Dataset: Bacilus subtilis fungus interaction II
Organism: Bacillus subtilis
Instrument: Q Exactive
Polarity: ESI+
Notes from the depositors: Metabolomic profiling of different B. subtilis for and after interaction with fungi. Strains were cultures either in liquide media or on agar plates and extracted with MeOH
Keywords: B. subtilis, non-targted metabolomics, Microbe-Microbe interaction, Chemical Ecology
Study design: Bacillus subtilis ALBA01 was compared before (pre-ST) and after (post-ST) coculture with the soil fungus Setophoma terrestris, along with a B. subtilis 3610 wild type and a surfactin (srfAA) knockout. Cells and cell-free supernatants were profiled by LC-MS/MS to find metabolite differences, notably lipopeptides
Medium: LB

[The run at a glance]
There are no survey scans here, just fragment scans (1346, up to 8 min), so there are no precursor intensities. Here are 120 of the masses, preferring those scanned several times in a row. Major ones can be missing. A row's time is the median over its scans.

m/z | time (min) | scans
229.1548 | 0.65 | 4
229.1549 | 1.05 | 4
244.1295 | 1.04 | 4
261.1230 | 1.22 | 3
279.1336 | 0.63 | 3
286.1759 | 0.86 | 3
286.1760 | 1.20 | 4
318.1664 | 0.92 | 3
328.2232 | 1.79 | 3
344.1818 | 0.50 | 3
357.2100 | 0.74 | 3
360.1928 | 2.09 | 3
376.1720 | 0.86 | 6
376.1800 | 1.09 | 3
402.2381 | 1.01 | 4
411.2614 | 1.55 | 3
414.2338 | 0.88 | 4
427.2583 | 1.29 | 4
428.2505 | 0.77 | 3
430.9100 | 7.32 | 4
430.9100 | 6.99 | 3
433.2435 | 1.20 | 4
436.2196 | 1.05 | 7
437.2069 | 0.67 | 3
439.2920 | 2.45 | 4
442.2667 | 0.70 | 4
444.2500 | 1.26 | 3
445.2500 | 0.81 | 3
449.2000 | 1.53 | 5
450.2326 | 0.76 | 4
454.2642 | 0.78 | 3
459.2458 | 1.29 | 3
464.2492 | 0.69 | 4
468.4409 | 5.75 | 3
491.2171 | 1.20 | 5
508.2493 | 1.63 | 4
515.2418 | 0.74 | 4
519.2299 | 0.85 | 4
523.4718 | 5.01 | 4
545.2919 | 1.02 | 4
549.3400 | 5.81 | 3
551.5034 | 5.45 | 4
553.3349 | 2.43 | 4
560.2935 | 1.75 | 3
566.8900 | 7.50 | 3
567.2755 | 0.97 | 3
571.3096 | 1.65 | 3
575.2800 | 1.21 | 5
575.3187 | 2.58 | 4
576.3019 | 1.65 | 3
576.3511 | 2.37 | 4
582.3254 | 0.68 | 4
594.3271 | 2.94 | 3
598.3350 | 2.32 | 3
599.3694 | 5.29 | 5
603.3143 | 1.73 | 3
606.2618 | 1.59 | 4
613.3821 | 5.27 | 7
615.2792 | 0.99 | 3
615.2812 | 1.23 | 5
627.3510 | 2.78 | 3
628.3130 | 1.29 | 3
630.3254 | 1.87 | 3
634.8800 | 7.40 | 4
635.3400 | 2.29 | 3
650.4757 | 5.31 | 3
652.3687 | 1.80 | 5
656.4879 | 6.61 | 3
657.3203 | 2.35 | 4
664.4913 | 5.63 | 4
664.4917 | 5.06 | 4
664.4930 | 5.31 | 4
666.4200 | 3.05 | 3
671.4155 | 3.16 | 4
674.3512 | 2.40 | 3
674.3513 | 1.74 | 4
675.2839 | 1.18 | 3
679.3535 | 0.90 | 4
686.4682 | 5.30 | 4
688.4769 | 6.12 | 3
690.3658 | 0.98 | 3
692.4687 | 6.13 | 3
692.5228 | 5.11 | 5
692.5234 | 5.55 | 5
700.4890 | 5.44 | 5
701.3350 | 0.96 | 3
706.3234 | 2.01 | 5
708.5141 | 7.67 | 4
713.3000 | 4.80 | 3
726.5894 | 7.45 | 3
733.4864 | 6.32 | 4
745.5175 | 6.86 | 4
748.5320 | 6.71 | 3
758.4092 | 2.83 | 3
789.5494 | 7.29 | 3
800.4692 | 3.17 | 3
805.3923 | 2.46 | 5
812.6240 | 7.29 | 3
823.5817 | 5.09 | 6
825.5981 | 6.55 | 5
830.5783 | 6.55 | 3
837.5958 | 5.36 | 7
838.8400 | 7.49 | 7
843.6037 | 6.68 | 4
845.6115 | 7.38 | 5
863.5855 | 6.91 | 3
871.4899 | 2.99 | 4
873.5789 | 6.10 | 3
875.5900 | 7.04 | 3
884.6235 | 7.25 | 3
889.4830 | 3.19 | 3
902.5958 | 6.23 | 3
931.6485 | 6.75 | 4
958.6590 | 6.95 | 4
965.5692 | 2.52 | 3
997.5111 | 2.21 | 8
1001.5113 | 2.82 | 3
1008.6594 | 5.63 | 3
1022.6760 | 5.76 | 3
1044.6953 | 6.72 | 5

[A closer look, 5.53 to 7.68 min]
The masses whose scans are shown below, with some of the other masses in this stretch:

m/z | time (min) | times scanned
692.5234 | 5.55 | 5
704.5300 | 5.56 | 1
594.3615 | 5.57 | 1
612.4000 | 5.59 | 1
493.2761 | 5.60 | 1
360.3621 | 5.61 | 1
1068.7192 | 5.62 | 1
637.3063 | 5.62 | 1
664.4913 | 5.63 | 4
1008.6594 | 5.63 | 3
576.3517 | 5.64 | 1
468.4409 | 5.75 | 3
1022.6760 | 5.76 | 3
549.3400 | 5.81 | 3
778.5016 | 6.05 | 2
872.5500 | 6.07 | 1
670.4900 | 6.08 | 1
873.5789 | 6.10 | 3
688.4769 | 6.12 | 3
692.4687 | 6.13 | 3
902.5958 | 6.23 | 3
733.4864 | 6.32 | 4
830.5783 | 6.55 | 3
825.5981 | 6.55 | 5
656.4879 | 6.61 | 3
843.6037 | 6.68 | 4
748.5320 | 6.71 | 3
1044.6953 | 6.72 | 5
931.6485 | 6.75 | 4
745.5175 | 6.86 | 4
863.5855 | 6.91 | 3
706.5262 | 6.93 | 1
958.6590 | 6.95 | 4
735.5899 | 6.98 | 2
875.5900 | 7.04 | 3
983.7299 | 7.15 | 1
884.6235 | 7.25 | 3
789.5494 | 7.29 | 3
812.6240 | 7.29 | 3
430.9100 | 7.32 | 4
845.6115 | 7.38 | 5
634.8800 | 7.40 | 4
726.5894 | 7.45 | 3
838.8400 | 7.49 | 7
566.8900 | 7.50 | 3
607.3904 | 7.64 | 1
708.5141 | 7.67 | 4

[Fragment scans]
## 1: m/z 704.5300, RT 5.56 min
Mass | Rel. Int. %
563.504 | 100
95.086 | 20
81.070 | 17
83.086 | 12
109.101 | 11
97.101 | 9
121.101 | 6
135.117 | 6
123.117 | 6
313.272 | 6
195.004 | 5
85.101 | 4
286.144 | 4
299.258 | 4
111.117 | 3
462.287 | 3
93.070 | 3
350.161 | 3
Best ion formula, uncertain: C38H74NO10+. This spectrum alone may not be enough to confirm it. (p = 0.58).
Peak assignments:
  81.070 C6H9+
  83.086 C6H11+
  85.101 C6H13+
  95.086 C7H11+
  97.101 C7H13+
  109.101 C8H13+
  121.101 C9H13+
  123.117 C9H15+
  135.117 C10H15+
  313.272 C19H37O3+
  563.504 C36H67O4+

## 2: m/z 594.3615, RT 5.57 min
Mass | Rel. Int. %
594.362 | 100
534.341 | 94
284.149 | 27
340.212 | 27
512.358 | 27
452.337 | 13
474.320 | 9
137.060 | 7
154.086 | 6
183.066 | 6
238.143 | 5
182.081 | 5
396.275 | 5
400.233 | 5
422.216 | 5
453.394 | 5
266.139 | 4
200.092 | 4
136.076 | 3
Ion C30H53NNaO9+, likely [M+Na]+ of C30H53NO9; structure open. (p = 0.90).
Peak assignments:
  137.060 C8H9O2+
  154.086 C8H12NO2+
  182.081 C9H12NO3+
  183.066 C9H11O4+
  238.143 C11H21NNaO3+
  266.139 C14H20NO4+
  284.149 C14H22NO5+
  340.212 C18H30NO5+
  396.275 C22H38NO5+
  400.233 C20H34NO7+
  422.216 C20H33NNaO7+
  453.394 C28H53O4+
  534.341 C28H49NNaO7+
  594.362 precursor

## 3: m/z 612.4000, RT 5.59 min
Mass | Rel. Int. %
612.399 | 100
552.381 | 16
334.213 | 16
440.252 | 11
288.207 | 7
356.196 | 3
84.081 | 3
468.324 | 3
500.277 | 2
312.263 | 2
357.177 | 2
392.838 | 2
Best ion formula, uncertain: C33H55N3NaO6+. (p = 0.51).
Peak assignments:
  84.081 C5H10N+
  288.207 C17H26N3O+
  312.263 C15H35N3NaO2+
  357.177 C18H26N2NaO4+
  440.252 C23H35N3NaO4+
  612.399 precursor

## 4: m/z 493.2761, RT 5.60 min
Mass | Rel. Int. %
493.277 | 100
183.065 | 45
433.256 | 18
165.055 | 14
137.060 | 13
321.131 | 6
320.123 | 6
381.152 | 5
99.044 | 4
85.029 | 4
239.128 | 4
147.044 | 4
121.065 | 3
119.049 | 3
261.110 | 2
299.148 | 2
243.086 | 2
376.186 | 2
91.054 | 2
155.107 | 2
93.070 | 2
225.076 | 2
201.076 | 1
Ion C25H42NaO8+, likely [M+Na]+ of C25H42O8; structure open. (p = 0.78).
Peak assignments:
  85.029 C4H5O2+
  91.054 C7H7+
  99.044 C5H7O2+
  119.049 C8H7O+
  121.065 C8H9O+
  137.060 C8H9O2+
  147.044 C9H7O2+
  165.055 C9H9O3+
  183.065 C9H11O4+
  239.128 C13H19O4+
  243.086 C11H15O6+
  261.110 C13H18NaO4+
  320.123 C15H21NaO6+•
  321.131 C15H22NaO6+
  381.152 C17H26NaO8+
  433.256 C23H38NaO6+
  493.277 precursor

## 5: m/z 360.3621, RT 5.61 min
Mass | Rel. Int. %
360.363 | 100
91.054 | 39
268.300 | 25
Cetalkonium, CCCCCCCCCCCCCCCC[N+](C)(C)Cc1ccccc1 or a close isomer (C25H46N, [M]+). (p = 0.94). Class: Benzene and substituted derivatives.
Peak assignments:
  91.054 C7H7+
  268.300 C18H38N+
  360.363 precursor

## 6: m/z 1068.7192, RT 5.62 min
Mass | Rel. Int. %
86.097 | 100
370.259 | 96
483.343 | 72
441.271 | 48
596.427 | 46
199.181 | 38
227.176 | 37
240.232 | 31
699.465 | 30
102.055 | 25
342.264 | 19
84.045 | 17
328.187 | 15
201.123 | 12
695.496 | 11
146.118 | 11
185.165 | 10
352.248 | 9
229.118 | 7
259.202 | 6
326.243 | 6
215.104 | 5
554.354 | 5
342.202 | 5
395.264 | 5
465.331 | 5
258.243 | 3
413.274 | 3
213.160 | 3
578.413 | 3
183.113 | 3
Best ion formula, uncertain: C54H98N7O14+. This ion alone may not settle the call. (p = 0.72).
Peak assignments:
  84.045 C4H6NO+
  86.097 C5H12N+
  102.055 C4H8NO2+
  146.118 C7H16NO2+
  185.165 C10H21N2O+
  199.181 C11H23N2O+
  201.123 C9H17N2O3+
  227.176 C12H23N2O2+
  229.118 C10H17N2O4+
  240.232 C15H30NO+
  259.202 C13H27N2O3+
  326.243 C17H32N3O3+

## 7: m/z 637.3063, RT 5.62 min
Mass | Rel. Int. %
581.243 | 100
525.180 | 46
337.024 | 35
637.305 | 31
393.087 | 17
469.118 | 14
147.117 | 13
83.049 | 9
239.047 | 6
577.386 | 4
Tentatively CC(C)(C)c1ccc(OP2(=O)OCC3(CO2)COP(=O)(Oc2ccc(C(C)(C)C)cc2C(C)(C)C)OC3)c(C(C)(C)C)c1 (C33H50O8P2, [M+H]+). (p = 0.65). Class: Organic phosphoric acids and derivatives.
Peak assignments:
  83.049 C5H7O+
  147.117 C11H15+
  239.047 C11H12O4P+
  337.024 C11H15O8P2+
  393.087 C15H23O8P2+
  469.118 C21H27O8P2+
  525.180 C25H35O8P2+
  581.243 C29H43O8P2+
  637.305 precursor
Possible structures for C33H50O8P2 [M+H]+ (probability):
  0.65 CC(C)(C)c1ccc(OP2(=O)OCC3(CO2)COP(=O)(Oc2ccc(C(C)(C)C)cc2C(C)(C)C)OC3)c(C(C)(C)C)c1
  0.35 none of these

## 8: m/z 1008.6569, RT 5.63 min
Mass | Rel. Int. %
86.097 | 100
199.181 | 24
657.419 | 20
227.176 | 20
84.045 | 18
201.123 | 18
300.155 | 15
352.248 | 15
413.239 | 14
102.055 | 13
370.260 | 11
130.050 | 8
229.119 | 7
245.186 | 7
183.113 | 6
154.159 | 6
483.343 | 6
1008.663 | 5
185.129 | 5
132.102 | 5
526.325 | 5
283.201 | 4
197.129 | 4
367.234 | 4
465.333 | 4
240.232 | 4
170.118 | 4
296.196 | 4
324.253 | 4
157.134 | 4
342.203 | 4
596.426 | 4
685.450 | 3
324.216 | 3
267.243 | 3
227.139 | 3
Tentatively Digyalipopeptide A, CC(C)CCCCCCCCCC1CC(=O)NC(CCC(=O)O)C(=O)NC(C(C)C)C(=O)NC(CC(=O)O)C(=O)NC(CC(C)C)C(=O)NC(C(C)C)C(=O)NC(CC(C)C)C(=O)NC(C(C)C)C(=O)O1 or a related isomer (C51H89N7O13, [M+H]+). (p = 0.52). Class: Peptidomimetics.
Peak assignments:
  84.045 C4H6NO+
  86.097 C5H12N+
  102.055 C4H8NO2+
  130.050 C5H8NO3+
  132.102 C6H14NO2+
  154.159 C10H20N+
  183.113 C9H15N2O2+
  185.129 C9H17N2O2+
  197.129 C10H17N2O2+
  199.181 C11H23N2O+
  201.123 C9H17N2O3+
  227.176 C12H23N2O2+
  240.232 C15H30NO+
  245.186 C12H25N2O3+
  283.201 C15H27N2O3+
  300.155 C13H22N3O5+
  1008.663 precursor

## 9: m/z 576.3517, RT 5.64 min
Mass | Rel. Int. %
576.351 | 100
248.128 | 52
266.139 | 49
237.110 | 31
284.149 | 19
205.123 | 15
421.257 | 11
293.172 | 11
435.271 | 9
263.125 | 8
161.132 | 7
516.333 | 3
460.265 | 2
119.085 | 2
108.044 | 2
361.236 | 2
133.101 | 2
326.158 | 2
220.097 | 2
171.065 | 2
Composition C30H51NNaO8+; not identified further. This ion alone may not settle the call. (p = 0.94).
Peak assignments:
  108.044 C6H6NO+
  119.085 C9H11+
  161.132 C12H17+
  205.123 C13H17O2+
  237.110 C11H18NaO4+
  248.128 C14H18NO3+
  263.125 C13H20NaO4+
  266.139 C14H20NO4+
  284.149 C14H22NO5+
  293.172 C15H26NaO4+
  435.271 C23H40NaO6+
  516.333 C30H46NO6+
  576.351 precursor

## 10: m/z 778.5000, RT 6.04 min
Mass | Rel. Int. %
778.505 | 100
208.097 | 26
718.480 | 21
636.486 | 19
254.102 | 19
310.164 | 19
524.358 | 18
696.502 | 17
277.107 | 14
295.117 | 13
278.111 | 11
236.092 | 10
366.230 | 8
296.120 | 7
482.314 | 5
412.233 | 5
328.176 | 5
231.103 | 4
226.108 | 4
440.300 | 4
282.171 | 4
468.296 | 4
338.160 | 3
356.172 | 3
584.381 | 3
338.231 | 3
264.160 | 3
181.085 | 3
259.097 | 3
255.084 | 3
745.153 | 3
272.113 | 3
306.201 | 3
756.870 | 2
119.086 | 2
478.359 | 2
Precursor loses C2H4O2 to 718.480. Small ions: 119.086 C9H11+.

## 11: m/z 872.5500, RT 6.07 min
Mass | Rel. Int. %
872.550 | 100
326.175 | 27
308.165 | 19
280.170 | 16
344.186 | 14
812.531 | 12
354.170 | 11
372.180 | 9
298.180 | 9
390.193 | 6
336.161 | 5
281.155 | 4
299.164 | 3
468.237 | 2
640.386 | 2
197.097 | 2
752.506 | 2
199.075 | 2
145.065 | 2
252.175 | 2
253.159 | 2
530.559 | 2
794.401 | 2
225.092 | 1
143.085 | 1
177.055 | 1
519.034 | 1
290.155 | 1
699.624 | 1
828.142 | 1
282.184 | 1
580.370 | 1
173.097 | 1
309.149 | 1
Precursor loses C2H4O2 to 812.531. Small ions: 143.085 C11H11+.

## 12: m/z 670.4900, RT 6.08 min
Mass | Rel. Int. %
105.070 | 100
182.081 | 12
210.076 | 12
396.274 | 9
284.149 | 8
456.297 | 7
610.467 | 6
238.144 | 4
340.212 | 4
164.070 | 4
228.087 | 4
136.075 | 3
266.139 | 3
Ion C37H68NO9+, likely [M+H]+ of C37H67NO9; structure open. This ion alone may not settle the call. (p = 0.80).
Peak assignments:
  105.070 C8H9+
  164.070 C9H10NO2+
  182.081 C9H12NO3+
  210.076 C10H12NO4+
  238.144 C13H20NO3+
  284.149 C14H22NO5+
  340.212 C18H30NO5+
  396.274 C22H38NO5+
  456.297 C24H42NO7+
  610.467 C35H64NO7+

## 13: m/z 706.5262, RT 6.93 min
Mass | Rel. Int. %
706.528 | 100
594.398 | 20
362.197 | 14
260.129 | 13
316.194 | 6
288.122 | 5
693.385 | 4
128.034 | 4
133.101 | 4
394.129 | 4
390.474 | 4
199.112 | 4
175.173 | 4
Small ions: 133.101 C10H13+, 128.034 C5H6NO3+.

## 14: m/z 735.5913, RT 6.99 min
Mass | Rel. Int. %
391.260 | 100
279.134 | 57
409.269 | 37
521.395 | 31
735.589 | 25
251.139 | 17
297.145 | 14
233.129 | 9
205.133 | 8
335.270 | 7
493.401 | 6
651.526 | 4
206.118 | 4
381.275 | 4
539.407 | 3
Tentative formulas, best first: C43H79N2O7+, score 0.17.

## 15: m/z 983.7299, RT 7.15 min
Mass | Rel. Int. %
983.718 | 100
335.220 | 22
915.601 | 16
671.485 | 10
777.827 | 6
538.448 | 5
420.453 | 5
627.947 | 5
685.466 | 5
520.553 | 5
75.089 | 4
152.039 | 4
Best ion formula, uncertain: C58H99N2O10+.

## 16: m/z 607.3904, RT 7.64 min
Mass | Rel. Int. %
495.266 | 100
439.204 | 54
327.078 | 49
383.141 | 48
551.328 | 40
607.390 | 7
Ion C38H56O4P+, likely [M+H]+ of C38H55O4P; structure open. (p = 0.97). Class: Organic phosphoric acids and derivatives.
Peak assignments:
  327.078 C18H16O4P+
  383.141 C22H24O4P+
  439.204 C26H32O4P+
  495.266 C30H40O4P+
  551.328 C34H48O4P+
  607.390 precursor
Possible structures for C38H55O4P [M+H]+ (probability):
  0.15 CC(C)(C)c1ccc(OP(=O)(Oc2ccc(C(C)(C)C)cc2C(C)(C)C)Oc2ccc(C(C)(C)C)cc2C(C)(C)C)cc1 (in silico)
  0.14 (2-tert-butylphenyl) bis(2,4-ditert-butylphenyl) phosphate, CC(C)(C)c1ccc(OP(=O)(Oc2ccccc2C(C)(C)C)Oc2ccc(C(C)(C)C)cc2C(C)(C)C)c(C(C)(C)C)c1
  0.71 none of these

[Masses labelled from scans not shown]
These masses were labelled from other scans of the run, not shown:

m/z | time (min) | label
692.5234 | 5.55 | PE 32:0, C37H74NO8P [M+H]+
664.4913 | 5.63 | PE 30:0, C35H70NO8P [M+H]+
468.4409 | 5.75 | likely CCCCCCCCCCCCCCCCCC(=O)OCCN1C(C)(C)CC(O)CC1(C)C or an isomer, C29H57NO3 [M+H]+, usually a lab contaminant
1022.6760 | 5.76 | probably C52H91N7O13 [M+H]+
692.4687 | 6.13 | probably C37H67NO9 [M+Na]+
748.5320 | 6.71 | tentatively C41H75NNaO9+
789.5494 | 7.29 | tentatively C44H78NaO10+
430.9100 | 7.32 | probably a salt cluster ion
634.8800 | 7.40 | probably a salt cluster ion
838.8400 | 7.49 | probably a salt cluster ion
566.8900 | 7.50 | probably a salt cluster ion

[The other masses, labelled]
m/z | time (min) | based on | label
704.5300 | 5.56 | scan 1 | tentatively C38H74NO10+
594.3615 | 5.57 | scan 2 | probably C30H53NO9 [M+Na]+
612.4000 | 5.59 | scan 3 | tentatively C33H55N3NaO6+
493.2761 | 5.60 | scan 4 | probably C25H42O8 [M+Na]+
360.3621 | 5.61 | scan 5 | Cetalkonium or an isomer, C25H46N [M]+, usually a lab contaminant
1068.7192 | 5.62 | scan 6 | tentatively C54H98N7O14+
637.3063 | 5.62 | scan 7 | tentatively CC(C)(C)c1ccc(OP2(=O)OCC3(CO2)COP(=O)(Oc2ccc(C(C)(C)C)cc2C(C)(C)C)OC3)c(C(C)(C)C)c1, C33H50O8P2 [M+H]+, usually a lab contaminant
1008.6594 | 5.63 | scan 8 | tentatively Digyalipopeptide A or an isomer, C51H89N7O13 [M+H]+
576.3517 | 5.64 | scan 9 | probably C30H51NNaO8+
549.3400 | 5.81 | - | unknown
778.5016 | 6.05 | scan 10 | unknown
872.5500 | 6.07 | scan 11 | unknown
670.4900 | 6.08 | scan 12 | probably C37H67NO9 [M+H]+
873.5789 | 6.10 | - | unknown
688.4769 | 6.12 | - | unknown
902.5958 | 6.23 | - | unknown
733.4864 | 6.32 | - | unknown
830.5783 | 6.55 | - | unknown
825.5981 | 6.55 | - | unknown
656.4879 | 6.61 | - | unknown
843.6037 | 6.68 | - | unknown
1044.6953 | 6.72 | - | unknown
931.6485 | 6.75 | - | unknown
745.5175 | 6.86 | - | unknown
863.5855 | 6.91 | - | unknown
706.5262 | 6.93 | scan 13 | unknown
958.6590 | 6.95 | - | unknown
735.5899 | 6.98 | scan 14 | unknown
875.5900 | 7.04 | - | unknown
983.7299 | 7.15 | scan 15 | tentatively C58H99N2O10+
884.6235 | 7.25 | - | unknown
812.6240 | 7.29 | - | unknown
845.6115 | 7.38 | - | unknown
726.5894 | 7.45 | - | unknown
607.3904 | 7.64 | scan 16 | probably C38H55O4P [M+H]+
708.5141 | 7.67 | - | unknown